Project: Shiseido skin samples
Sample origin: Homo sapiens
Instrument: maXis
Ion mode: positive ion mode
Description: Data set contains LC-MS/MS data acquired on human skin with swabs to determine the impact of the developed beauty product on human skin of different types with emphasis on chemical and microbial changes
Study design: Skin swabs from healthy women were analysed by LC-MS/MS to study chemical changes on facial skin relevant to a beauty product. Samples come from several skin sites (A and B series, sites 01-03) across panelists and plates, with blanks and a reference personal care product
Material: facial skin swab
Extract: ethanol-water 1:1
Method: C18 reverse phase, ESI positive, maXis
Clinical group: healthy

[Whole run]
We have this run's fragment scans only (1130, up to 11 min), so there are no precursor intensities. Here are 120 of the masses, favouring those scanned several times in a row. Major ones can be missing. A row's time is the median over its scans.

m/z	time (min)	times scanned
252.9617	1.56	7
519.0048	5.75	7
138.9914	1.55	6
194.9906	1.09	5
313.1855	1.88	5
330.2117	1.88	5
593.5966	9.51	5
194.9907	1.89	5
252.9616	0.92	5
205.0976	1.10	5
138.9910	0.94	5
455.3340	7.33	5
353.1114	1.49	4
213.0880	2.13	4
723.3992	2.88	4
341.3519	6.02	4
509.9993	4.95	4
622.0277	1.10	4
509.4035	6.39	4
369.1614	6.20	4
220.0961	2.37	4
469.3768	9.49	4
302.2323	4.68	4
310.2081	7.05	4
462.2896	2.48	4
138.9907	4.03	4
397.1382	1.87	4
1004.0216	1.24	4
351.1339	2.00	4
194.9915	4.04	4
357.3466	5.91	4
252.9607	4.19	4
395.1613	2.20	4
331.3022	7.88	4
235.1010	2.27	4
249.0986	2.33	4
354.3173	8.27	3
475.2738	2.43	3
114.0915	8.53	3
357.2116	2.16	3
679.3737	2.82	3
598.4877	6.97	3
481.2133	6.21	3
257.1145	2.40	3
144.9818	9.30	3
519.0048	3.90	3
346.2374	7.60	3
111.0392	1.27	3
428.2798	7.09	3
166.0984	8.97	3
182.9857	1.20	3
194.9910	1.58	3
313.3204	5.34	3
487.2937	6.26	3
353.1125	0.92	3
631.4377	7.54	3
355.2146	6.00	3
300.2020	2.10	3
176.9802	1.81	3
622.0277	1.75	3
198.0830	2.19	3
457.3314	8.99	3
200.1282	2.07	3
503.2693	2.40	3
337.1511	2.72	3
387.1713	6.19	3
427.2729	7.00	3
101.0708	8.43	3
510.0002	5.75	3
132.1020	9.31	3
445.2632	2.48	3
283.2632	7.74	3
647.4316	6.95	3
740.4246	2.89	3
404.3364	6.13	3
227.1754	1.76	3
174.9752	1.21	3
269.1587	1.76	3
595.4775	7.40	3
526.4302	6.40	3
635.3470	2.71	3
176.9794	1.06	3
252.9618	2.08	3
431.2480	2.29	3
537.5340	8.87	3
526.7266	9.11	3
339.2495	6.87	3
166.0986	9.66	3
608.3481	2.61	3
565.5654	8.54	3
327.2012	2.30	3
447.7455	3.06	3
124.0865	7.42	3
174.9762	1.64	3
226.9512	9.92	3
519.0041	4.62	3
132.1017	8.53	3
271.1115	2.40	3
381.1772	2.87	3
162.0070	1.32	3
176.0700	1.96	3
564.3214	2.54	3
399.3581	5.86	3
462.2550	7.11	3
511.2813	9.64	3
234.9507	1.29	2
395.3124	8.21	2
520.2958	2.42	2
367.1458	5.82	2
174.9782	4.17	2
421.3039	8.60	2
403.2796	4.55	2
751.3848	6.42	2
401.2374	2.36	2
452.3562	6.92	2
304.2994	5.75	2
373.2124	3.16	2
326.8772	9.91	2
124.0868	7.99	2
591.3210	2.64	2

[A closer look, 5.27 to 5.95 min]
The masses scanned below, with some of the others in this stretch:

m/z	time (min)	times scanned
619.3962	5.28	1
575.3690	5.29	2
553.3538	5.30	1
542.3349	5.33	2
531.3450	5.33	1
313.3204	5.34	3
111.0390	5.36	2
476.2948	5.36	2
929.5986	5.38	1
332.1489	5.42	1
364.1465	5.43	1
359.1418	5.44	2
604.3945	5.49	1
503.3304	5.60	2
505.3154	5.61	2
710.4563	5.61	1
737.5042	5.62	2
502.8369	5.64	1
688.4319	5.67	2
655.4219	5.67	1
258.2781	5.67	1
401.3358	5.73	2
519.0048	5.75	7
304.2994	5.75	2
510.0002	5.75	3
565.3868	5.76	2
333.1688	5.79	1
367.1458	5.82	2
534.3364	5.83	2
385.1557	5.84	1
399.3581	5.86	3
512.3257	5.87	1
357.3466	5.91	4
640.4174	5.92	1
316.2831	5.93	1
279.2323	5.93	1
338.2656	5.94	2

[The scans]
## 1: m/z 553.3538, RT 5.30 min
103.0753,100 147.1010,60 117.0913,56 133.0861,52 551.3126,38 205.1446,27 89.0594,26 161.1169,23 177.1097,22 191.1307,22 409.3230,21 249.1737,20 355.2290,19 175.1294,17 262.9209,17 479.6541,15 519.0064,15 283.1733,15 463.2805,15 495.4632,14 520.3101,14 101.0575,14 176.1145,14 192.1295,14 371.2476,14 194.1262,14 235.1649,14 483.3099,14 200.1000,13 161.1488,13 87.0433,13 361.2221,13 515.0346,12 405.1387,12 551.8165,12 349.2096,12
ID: Fragments with one fitting formula: 89.0594 C4H9O2+, 87.0433 C4H7O2+. Often a marker: 89.0594 (polyethylene glycol unit); isomers are possible.

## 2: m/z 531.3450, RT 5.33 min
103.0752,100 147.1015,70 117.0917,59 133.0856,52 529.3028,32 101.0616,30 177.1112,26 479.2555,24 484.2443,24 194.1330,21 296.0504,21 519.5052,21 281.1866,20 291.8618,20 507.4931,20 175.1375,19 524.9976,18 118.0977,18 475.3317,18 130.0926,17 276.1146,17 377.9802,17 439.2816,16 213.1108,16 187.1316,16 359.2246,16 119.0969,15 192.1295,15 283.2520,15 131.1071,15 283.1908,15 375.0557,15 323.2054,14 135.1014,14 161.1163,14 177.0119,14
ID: Fragments with one fitting formula: 135.1014 C6H15O3+, 101.0616 C5H9O2+.

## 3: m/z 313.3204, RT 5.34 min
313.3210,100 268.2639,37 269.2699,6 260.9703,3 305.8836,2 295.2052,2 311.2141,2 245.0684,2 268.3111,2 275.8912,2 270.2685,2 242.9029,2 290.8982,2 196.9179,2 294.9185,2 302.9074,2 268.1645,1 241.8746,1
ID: Tentative composition C19H41N2O+. A better scan would help confirm this.
Chance of each structure for C19H40N2O [M+H]+: N-[3-(dimethylamino)propyl]tetradecanamide, CCCCCCCCCCCCCC(=O)NCCCN(C)C (0.12); N-[2-(dimethylamino)ethyl]pentadecanamide, CCCCCCCCCCCCCCC(=O)NCCN(C)C (0.06); other (0.82)
Assigned peaks: 268.2639 = C17H34NO+ (C2H7N lost); 313.3210 = precursor

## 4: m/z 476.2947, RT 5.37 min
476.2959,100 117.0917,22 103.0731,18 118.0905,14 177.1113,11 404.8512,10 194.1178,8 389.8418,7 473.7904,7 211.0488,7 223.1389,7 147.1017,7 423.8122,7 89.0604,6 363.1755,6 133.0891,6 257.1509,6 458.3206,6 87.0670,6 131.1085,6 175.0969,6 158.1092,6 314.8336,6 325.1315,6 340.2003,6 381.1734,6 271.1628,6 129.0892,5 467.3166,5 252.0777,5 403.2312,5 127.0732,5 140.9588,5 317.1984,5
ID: Fragments with one fitting formula: 131.1085 C7H15O2+, 89.0604 C4H9O2+. Often a marker: 89.0604 (polyethylene glycol unit); isomers are possible.

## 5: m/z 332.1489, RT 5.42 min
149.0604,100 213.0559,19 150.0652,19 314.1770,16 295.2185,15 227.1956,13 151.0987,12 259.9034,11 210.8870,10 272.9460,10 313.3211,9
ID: Tentative composition C18H22NO5+.
Assigned peaks: 149.0604 = C9H9O2+; 213.0559 = C13H9O3+

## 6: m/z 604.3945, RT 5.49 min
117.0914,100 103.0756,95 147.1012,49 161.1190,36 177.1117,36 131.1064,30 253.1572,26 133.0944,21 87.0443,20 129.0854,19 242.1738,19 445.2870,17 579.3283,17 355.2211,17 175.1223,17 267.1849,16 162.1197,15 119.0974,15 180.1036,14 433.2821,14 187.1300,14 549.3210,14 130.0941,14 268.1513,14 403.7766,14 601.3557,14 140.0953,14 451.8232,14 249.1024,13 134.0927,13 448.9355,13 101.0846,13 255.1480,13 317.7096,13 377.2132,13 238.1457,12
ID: Fragments with one fitting formula: 87.0443 C4H7O2+.

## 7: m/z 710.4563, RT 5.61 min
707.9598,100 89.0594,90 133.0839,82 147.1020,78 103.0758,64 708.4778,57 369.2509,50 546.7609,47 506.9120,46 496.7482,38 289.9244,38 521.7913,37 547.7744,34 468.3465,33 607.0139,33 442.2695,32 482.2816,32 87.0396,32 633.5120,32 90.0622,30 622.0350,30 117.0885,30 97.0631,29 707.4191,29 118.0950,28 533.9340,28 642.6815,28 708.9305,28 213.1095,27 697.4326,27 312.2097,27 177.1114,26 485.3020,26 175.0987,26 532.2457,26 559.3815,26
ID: Tentative composition C31H68NO16+.

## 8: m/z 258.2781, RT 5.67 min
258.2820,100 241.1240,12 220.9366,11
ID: Tentative composition C16H36NO+. A better scan would help confirm this.

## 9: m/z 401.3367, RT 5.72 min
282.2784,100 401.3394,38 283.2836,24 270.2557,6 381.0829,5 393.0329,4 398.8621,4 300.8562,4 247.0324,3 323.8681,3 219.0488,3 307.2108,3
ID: Ion C22H45N2O4+, likely [M+H]+ of C22H44N2O4; structure open. Likely class: Carboxylic acids and derivatives. A better scan would help confirm this.
Chance of each structure for C22H44N2O4 [M+H]+: CCCCCCCCCCCCCCCC(=O)NCCN(CCO)CC(=O)O (0.42); other (0.58)
Assigned peaks: 282.2784 = C18H36NO+; 401.3394 = precursor

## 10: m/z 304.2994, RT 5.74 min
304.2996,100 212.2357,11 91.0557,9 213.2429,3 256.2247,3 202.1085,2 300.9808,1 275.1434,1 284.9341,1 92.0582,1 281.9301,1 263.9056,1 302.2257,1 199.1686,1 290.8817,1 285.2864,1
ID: Composition C21H38N+; not identified further. Likely class: Benzene and substituted derivatives. A better scan would help confirm this.
Assigned peaks: 91.0557 = C7H7+; 212.2357 = C14H30N+ (C7H8 lost); 304.2996 = precursor

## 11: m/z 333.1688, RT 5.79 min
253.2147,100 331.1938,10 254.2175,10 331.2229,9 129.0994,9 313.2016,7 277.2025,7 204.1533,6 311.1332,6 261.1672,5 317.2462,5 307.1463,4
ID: [M+Na]+ of C14H30O5S; a weak lead is C12-ae1s (tentative), CCCCCCCCCCCCOCCOS(=O)(=O)O or something close to it. Likely class: Organic sulfuric acids and derivatives. A better scan would help confirm this.
Assigned peaks: 253.2147 = C14H30NaO2+ (SO3 lost); 261.1672 = C13H25O5+; 277.2025 = C14H29O5+ (HNaS lost)

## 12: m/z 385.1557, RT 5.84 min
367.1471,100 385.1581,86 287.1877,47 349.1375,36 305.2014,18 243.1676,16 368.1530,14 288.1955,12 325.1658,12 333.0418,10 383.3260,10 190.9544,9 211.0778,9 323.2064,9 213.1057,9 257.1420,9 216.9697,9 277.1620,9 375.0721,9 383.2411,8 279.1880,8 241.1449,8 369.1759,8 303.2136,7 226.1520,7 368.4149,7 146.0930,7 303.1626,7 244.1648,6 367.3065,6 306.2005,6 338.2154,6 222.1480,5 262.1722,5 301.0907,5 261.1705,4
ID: Neutral losses: H2O to 367.1471, 2 H2O to 349.1375, SO3 to 305.2014.

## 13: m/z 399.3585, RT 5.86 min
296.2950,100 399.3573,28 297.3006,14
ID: Likely pendecamaine, CCCCCCCCCCCCCCCC(=O)NCCC[N+](C)(C)CC(=O)[O-] or a close isomer (C23H46N2O3, [M+H]+). Likely class: Carboxylic acids and derivatives.
Assigned peaks: 296.2950 = C19H38NO+; 399.3573 = precursor

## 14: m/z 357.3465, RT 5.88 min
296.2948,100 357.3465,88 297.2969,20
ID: Ion C21H45N2O2+, likely [M+H]+ of C21H44N2O2; structure open. A better scan would help confirm this.
Chance of each structure for C21H44N2O2 [M+H]+: 3-(hexadecanoylamino)-N,N-dimethylpropan-1-amine oxide, CCCCCCCCCCCCCCCC(=O)NCCC[N+](C)(C)[O-] (0.39); other (0.61)
Assigned peaks: 296.2948 = C19H38NO+ (C2H7NO lost); 357.3465 = precursor

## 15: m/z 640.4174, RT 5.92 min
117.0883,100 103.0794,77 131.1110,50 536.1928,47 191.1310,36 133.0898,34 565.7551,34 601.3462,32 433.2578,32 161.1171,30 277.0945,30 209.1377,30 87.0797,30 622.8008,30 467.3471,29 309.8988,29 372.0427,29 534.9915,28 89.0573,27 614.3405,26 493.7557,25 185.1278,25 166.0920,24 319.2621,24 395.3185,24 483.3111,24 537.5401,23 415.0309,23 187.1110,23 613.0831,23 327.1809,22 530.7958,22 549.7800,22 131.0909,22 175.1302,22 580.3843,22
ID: No annotation.

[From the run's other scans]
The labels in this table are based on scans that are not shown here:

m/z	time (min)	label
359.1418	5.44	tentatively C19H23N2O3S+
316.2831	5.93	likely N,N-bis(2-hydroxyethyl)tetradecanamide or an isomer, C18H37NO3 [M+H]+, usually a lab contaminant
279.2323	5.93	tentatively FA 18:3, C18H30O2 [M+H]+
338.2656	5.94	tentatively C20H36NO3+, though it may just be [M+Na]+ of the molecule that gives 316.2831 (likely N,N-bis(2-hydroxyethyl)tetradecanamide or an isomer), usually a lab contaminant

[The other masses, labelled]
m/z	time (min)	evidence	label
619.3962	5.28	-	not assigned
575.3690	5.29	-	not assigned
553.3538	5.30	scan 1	not assigned
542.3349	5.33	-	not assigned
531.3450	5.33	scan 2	not assigned
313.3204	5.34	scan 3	tentatively C19H41N2O+
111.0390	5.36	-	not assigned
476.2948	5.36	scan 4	not assigned
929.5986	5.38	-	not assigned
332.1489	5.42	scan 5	tentatively C18H22NO5+
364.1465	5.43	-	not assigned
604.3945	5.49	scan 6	not assigned
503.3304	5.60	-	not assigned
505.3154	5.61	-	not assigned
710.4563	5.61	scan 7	tentatively C31H68NO16+
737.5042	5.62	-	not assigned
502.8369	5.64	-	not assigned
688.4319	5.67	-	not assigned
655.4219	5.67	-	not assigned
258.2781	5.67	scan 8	tentatively C16H36NO+
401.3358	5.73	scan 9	probably C22H44N2O4 [M+H]+
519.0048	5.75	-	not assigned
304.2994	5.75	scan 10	probably C21H38N+
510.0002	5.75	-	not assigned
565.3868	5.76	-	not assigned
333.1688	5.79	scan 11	tentatively C12-ae1s (tentative) or an isomer, C14H30O5S [M+Na]+, usually a lab contaminant
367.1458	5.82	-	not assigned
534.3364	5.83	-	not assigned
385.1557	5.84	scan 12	not assigned
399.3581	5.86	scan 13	likely pendecamaine or an isomer, C23H46N2O3 [M+H]+, usually a lab contaminant
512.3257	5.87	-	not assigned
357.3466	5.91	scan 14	probably C21H44N2O2 [M+H]+
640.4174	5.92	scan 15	not assigned